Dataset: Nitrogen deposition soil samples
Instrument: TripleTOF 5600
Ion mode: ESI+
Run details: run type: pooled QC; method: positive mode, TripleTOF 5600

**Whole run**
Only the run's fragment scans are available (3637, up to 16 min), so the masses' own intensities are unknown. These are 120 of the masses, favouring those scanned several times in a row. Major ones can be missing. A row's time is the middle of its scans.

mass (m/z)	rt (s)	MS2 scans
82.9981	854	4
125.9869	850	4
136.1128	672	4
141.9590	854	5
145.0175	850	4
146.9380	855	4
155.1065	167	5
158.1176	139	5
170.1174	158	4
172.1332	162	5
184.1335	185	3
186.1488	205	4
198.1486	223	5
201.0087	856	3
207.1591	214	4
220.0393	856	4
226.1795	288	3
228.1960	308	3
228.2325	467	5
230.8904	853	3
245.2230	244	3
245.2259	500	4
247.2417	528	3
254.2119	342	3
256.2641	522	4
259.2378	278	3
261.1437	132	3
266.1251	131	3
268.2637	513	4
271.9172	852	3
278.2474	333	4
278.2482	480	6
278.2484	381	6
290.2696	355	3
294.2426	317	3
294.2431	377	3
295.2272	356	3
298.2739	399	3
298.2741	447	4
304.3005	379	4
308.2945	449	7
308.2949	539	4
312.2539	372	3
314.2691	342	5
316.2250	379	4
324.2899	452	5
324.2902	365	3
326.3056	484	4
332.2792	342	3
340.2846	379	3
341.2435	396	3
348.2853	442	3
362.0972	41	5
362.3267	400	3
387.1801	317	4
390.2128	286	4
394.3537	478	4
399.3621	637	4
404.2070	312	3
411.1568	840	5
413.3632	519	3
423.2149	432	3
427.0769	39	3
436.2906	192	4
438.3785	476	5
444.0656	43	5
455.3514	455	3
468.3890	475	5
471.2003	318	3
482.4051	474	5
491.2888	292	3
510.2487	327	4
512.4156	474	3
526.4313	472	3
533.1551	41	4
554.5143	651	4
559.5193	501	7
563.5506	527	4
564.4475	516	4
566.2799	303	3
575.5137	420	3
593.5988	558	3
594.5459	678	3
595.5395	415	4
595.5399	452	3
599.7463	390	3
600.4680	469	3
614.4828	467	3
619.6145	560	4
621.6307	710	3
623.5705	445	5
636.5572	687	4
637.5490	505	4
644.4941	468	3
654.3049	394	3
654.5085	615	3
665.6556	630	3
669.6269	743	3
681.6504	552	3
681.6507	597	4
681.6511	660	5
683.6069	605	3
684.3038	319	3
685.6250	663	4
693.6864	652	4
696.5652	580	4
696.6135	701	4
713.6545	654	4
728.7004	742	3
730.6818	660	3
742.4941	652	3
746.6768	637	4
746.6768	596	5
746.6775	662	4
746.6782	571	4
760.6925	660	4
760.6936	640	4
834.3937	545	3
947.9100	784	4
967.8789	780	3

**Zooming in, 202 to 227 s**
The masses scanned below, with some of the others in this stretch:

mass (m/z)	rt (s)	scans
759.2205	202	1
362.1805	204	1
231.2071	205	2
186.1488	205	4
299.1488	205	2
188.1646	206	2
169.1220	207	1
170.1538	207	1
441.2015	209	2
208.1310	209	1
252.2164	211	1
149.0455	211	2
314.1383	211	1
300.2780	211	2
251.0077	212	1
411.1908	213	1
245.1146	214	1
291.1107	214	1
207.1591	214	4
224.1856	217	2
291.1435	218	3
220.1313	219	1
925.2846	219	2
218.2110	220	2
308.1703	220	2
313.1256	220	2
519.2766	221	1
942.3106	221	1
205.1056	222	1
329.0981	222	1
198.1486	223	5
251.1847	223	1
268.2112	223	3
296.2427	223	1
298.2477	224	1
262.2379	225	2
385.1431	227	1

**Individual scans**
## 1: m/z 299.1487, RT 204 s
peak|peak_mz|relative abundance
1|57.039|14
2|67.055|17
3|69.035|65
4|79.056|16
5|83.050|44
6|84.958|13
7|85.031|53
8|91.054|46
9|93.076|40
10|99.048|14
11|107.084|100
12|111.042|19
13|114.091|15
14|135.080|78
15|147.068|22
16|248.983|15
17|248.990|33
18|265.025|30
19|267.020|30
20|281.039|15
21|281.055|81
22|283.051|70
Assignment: The ion is C15H23O6+. This scan alone may not settle the call. Some main peaks are unassigned, so the spectrum may be mixed.

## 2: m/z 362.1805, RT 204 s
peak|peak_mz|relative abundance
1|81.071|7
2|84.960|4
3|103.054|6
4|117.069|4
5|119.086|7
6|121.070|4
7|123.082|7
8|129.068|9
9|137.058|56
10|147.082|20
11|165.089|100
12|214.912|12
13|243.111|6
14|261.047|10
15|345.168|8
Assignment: Small ions: 119.086 C9H11+, 103.054 C8H7+, 81.071 C6H9+.

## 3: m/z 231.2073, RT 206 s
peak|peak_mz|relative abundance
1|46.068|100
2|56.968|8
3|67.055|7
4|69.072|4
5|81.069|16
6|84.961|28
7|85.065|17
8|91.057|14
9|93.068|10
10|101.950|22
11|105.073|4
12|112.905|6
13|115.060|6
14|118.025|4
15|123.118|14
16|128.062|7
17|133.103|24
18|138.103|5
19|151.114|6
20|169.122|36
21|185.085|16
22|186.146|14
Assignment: Small ions: 85.065 C5H9O+.

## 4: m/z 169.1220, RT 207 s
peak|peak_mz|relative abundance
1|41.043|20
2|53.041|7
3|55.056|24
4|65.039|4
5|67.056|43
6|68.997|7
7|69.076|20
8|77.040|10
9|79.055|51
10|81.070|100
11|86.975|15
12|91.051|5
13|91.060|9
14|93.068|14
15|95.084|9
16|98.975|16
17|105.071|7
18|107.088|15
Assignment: The ion is C10H17O2+. This ion alone may not settle the call.

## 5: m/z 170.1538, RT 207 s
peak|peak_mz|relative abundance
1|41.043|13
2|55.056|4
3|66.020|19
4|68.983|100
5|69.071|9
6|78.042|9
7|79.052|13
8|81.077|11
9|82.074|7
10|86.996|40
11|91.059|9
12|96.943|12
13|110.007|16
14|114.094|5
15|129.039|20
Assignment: The ion is C10H20NO+. Some main peaks are unassigned, so the spectrum may be mixed.

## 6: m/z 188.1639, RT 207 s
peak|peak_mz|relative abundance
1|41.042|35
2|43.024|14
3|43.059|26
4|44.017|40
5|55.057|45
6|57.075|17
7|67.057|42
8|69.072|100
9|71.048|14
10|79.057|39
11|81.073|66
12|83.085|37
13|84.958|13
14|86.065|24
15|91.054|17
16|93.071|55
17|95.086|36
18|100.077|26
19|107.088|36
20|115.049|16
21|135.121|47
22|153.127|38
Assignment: Precursor loses H2O + NH3 to 153.127. Tentative composition C10H22NO2+. This scan alone may not settle the call. Some main peaks are unassigned, so the spectrum may be mixed.

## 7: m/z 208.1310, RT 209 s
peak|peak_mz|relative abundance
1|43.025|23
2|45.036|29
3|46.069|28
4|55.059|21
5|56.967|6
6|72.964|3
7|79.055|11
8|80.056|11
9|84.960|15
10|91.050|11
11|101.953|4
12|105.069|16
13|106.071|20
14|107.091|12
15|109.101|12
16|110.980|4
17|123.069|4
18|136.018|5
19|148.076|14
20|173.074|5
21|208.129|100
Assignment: The ion is C10H19NNaO2+. This ion alone may not settle the call.

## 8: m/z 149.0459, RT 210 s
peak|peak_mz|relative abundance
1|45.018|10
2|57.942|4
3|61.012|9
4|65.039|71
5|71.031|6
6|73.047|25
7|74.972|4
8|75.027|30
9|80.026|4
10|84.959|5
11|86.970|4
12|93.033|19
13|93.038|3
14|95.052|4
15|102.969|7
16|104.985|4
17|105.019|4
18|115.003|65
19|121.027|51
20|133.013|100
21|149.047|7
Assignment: Tentative composition C6H5N4O+. Some main peaks are unassigned, so the spectrum may be mixed.

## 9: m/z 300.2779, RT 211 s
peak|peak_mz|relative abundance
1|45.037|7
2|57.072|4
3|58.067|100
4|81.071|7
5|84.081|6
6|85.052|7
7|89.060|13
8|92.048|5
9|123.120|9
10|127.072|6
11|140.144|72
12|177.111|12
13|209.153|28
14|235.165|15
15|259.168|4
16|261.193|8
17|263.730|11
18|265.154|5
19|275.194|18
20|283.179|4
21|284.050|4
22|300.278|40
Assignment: Small ions: 89.060 C4H9O2+, 84.081 C5H10N+, 81.071 C6H9+.

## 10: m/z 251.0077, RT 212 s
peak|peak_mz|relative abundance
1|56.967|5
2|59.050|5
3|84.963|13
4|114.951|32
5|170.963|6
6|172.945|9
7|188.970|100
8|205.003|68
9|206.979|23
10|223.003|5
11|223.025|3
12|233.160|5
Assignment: Likely inorganic or metal-containing ion. Estimated probability 0.80.

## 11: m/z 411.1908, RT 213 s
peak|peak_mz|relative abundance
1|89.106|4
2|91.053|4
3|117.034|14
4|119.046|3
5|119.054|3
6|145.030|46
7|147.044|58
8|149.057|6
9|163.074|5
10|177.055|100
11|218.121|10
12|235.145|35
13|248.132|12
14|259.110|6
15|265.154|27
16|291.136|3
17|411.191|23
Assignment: Fragment formulas: 235.145 C13H19N2O2+, 177.055 C10H9O3+, 147.044 C9H7O2+, 145.030 C9H5O2+. Likely COc1cc(C=CC(=O)NCCCCNC(=O)C=Cc2ccc(O)cc2)ccc1O (C23H26N2O5, [M+H]+). Estimated probability 0.73. Likely class: Cinnamic acids and derivatives.
Candidates for C23H26N2O5 [M+H]+, with the chance of each: COc1cc(C=CC(=O)NCCCCNC(=O)C=Cc2ccc(O)cc2)ccc1O: 0.73; Coumaroyl feruloylputrescine, COc1cc(C=CC(=O)N(CCCCN)C(=O)C=Cc2ccc(O)cc2)ccc1O: 0.04; other: 0.23

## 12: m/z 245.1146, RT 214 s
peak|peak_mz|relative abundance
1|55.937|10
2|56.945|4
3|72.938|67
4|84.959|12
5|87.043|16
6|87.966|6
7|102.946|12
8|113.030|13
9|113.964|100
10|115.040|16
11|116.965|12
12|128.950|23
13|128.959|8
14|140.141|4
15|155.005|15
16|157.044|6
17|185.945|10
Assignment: The ion is C10H22KO4+. This ion alone may not settle the call. Some main peaks are unassigned, so the spectrum may be mixed.

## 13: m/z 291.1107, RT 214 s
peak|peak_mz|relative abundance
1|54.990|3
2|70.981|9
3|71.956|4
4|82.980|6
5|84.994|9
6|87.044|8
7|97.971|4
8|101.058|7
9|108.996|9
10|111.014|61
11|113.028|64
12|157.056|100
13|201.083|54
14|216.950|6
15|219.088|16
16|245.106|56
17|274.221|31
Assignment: Precursor loses CH2O2 to 245.106. Small ions: 87.044 C4H7O2+.

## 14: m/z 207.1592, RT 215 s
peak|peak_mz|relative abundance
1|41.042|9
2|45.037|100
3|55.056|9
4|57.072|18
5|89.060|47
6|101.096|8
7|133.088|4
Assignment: Fragment formulas: 101.096 C6H13O+, 89.060 C4H9O2+. C10H22O4, seen as [M+H]+. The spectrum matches Triethylene glycol monobutyl ether, O(CCOCCO)CCOCCCC (MSI level 2). Compound class: Organic oxygen compounds > Organooxygen compounds.

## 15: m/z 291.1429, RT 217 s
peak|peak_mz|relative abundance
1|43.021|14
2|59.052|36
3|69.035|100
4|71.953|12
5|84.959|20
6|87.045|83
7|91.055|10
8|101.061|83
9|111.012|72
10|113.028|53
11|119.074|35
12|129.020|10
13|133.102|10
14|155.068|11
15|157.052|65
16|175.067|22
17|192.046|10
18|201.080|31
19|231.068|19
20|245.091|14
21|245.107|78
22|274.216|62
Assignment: Fragments: 133.102 C10H13+, 101.061 C5H9O2+, 87.045 C4H7O2+, 69.035 C4H5O+. [M+H]+ of C13H22O7; a weak lead is COC(=O)CC(C)OC(=O)CC(C)OC(=O)CC(C)O or something close to it. Some main peaks are unassigned, so the spectrum may be mixed.

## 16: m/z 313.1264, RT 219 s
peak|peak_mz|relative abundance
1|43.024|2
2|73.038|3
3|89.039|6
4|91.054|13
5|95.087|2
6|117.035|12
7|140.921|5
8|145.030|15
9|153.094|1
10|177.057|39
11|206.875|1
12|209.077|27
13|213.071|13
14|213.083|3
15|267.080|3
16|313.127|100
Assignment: Comes out with scan 15, and the two masses fit one molecule, C13H22O7, as [M+H]+ there and [M+Na]+ here. Going by this scan only: The ion is C15H21O7+. This scan alone may not settle the call.

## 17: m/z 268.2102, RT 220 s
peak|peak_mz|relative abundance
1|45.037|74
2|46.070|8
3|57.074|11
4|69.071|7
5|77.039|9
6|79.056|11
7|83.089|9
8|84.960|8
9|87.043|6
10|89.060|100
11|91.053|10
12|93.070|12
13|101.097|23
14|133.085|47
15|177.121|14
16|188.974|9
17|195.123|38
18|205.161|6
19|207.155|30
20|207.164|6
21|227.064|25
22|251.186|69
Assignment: Peaks explained: 251.186 C12H27O5+, 195.123 C8H19O5+, 133.085 C6H13O3+, 101.097 C6H13O+, 93.070 C7H9+, 89.060 C4H9O2+. Likely Tetraethyleneglycol monobutyl ether, CCCCOCCOCCOCCOCCO (C12H26O5, [M+NH4]+). Estimated probability 0.75. Likely class: Organooxygen compounds.
Candidates for C12H26O5 [M+NH4]+, with the chance of each: Tetraethyleneglycol monobutyl ether, CCCCOCCOCCOCCOCCO: 0.75; other: 0.25

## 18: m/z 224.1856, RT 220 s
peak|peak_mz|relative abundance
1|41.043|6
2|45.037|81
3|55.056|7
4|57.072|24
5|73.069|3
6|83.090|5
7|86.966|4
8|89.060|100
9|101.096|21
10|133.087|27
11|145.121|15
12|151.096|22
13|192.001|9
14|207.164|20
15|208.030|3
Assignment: Appears at about the same time as scan 14, and the two masses fit one molecule, C10H22O4, as [M+H]+ there and [M+NH4]+ here. Fragments: 151.096 C6H15O4+, 145.121 C8H17O2+, 101.096 C6H13O+, 89.060 C4H9O2+. Likely Triethylene glycol monobutyl ether, CCCCOCCOCCOCCO (C10H22O4, [M+NH4]+). Estimated probability 0.83. Likely class: Organooxygen compounds.
Candidates for C10H22O4 [M+NH4]+, with the chance of each: Triethylene glycol monobutyl ether, CCCCOCCOCCOCCO: 0.83; other: 0.17

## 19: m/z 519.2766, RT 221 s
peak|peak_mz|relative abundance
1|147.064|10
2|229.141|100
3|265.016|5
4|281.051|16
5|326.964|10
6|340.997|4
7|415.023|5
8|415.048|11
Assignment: Tentative composition C23H44NaO11+. This ion alone may not settle the call. Estimated probability 0.79.

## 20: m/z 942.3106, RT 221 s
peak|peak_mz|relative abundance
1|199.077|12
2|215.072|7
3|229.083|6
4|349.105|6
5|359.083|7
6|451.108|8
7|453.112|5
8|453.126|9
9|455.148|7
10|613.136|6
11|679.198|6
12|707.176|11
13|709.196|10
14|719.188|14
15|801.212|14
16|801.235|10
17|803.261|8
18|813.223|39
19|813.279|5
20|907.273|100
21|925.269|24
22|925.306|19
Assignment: Precursor loses H2O + NH3 to 907.273. The ion is C56H48NO13+. Estimated probability 0.91. Likely class: 2-arylbenzofuran flavonoids. This scan alone may not settle the call.

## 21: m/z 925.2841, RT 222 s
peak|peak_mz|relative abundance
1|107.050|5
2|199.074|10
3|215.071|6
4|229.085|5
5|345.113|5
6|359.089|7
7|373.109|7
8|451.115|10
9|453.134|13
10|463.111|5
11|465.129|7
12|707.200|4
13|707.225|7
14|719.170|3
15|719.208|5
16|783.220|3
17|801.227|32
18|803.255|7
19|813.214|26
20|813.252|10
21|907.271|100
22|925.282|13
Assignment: Precursor loses H2O to 907.271. [M+H]+ of C56H44O13; a weak lead is Kobophenol A, Oc1ccc(C2Oc3cc(O)cc(C4c5c(cc(O)cc5C5C(c6ccc(O)cc6)OC(c6ccc(O)cc6)C5c5cc(O)cc(O)c5)OC4c4ccc(O)cc4)c3C2c2cc(O)cc(O)c2)cc1 or something close to it. This scan alone may not settle the call. Estimated probability 0.50.
Candidates for C56H44O13 [M+H]+, with the chance of each: Kobophenol A, Oc1ccc(C2Oc3cc(O)cc(C4c5c(cc(O)cc5C5C(c6ccc(O)cc6)OC(c6ccc(O)cc6)C5c5cc(O)cc(O)c5)OC4c4ccc(O)cc4)c3C2c2cc(O)cc(O)c2)cc1: 0.30; Nepalensinol E, Oc1ccc(C2Oc3cc(O)c(C4c5cc(C6C(c7ccc(O)cc7)OC(c7ccc(O)cc7)C6c6cc(O)cc(O)c6)c(O)cc5OC4c4ccc(O)cc4)cc3C2c2cc(O)cc(O)c2)cc1: 0.06; Oc1ccc(C2Oc3cc(O)cc(C4C(c5ccc(O)cc5)OC(c5ccc(O)cc5)C4c4cc(O)cc5c4C(c4cc(O)cc(O)c4)C(c4ccc(O)cc4)O5)c3C2c2cc(O)cc(O)c2)cc1: 0.04; Oc1ccc(C2Oc3cc(O)c(C4C(c5ccc(O)cc5)OC(c5ccc(O)cc5)C4c4cc5c(cc4O)OC(c4ccc(O)cc4)C5c4cc(O)cc(O)c4)cc3C2c2cc(O)cc(O)c2)cc1: 0.04; other: 0.56

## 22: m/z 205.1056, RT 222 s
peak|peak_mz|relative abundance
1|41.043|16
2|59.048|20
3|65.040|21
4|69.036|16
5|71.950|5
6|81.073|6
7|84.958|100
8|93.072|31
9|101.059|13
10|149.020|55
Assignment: Precursor loses C6H10O4 to 59.048. Tentative composition C9H17O5+. This spectrum alone may not be enough to confirm it. Some main peaks are unassigned, so the spectrum may be mixed.

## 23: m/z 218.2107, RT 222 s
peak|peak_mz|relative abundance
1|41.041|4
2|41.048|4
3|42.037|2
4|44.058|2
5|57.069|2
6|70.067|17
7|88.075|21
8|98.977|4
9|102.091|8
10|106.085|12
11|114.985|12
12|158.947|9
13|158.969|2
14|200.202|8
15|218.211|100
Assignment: The ion is C12H28NO2+. This scan alone may not settle the call.

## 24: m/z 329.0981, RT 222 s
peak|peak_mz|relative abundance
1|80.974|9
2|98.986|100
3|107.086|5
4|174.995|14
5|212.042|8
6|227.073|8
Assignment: Elutes with scan 15, and together they fit one molecule, C13H22O7, as [M+H]+ there and [M+K]+ here. The ion is then C13H22KO7+.

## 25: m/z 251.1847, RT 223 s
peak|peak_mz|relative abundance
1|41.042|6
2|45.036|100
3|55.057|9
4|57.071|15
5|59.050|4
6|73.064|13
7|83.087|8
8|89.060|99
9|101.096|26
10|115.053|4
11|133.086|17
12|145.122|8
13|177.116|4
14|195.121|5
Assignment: Appears at about the same time as scan 17, and the two masses fit one molecule, C12H26O5, as [M+NH4]+ there and [M+H]+ here. That would make the ion C12H27O5+.

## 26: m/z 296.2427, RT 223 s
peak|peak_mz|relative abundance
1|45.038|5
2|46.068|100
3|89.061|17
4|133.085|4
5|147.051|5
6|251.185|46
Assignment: Precursor loses C2H7N to 251.185. Small ions: 89.061 C4H9O2+. Often a marker: 89.061 (polyethylene glycol unit); isomers are possible.

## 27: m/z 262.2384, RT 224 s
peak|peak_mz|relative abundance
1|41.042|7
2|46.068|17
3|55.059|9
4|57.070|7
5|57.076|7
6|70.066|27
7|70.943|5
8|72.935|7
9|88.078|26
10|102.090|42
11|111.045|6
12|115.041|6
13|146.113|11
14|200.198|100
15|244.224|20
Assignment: Small ions: 57.070 C4H9+.

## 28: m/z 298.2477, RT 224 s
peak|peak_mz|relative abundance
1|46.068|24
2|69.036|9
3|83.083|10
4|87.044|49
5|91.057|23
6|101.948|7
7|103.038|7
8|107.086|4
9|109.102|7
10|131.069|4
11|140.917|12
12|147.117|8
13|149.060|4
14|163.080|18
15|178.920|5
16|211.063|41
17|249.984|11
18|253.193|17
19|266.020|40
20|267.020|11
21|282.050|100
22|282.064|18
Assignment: Small ions: 109.102 C8H13+, 87.044 C4H7O2+.

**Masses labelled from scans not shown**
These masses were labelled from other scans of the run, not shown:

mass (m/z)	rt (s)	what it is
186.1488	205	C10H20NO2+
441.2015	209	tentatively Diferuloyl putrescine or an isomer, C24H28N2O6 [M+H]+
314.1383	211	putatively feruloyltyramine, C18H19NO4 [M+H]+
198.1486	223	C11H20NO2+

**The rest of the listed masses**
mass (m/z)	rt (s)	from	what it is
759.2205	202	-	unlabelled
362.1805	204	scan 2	unlabelled
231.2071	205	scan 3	unlabelled
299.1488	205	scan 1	probably C15H23O6+ (the spectrum may be mixed)
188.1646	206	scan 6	tentatively C10H22NO2+ (the spectrum may be mixed)
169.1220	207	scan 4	probably C10H17O2+
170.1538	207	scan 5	probably C10H20NO+ (the spectrum may be mixed)
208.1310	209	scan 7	probably C10H19NNaO2+
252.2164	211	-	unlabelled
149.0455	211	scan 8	tentatively C6H5N4O+ (the spectrum may be mixed)
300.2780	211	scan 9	unlabelled
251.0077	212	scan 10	probably an inorganic or metal-containing ion
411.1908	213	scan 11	likely COc1cc(C=CC(=O)NCCCCNC(=O)C=Cc2ccc(O)cc2)ccc1O, C23H26N2O5 [M+H]+
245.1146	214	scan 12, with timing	probably [M+K]+ of the molecule that gives 207.1591 (putatively Triethylene glycol monobutyl ether), usually a lab contaminant
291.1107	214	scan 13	unlabelled
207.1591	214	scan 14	putatively Triethylene glycol monobutyl ether, C10H22O4 [M+H]+, usually a lab contaminant
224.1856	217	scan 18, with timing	probably [M+NH4]+ of the molecule that gives 207.1591 (putatively Triethylene glycol monobutyl ether), usually a lab contaminant
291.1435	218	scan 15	tentatively COC(=O)CC(C)OC(=O)CC(C)OC(=O)CC(C)O or an isomer, C13H22O7 [M+H]+ (the spectrum may be mixed)
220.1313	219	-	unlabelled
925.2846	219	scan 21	tentatively Kobophenol A or an isomer, C56H44O13 [M+H]+
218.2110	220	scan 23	probably C12H28NO2+
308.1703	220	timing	probably [M+NH4]+ of the molecule that gives 291.1435 (tentatively COC(=O)CC(C)OC(=O)CC(C)OC(=O)CC(C)O or an isomer)
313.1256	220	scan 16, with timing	probably C15H21O7+, though it may just be [M+Na]+ of the molecule that gives 291.1435 (tentatively COC(=O)CC(C)OC(=O)CC(C)OC(=O)CC(C)O or an isomer)
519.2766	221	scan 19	tentatively C23H44NaO11+
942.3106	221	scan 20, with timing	probably [M+NH4]+ of the molecule that gives 925.2846 (tentatively Kobophenol A or an isomer)
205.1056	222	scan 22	tentatively C9H17O5+ (the spectrum may be mixed)
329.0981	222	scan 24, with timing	probably [M+K]+ of the molecule that gives 291.1435 (tentatively COC(=O)CC(C)OC(=O)CC(C)OC(=O)CC(C)O or an isomer)
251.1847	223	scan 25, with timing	probably [M+H]+ of the molecule that gives 268.2112 (likely Tetraethyleneglycol monobutyl ether), usually a lab contaminant
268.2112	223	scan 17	likely Tetraethyleneglycol monobutyl ether, C12H26O5 [M+NH4]+, usually a lab contaminant
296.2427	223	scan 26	unlabelled
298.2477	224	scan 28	unlabelled
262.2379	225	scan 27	unlabelled
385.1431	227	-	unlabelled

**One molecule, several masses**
- At 214 s, 3 masses probably come from one molecule, putatively Triethylene glycol monobutyl ether (C10H22O4), usually a lab contaminant: 207.1591 [M+H]+, 224.1856 [M+NH4]+ and 245.1146 [M+K]+.
- At 218 s, 3 masses probably come from one molecule, tentatively COC(=O)CC(C)OC(=O)CC(C)OC(=O)CC(C)O or an isomer (C13H22O7): 291.1435 [M+H]+, 308.1703 [M+NH4]+ and 329.0981 [M+K]+.
- At 219 s, 2 masses probably come from one molecule, tentatively Kobophenol A or an isomer (C56H44O13): 925.2846 [M+H]+ and 942.3106 [M+NH4]+.
- At 223 s, 2 masses probably come from one molecule, likely Tetraethyleneglycol monobutyl ether (C12H26O5), usually a lab contaminant: 268.2112 [M+NH4]+ and 251.1847 [M+H]+.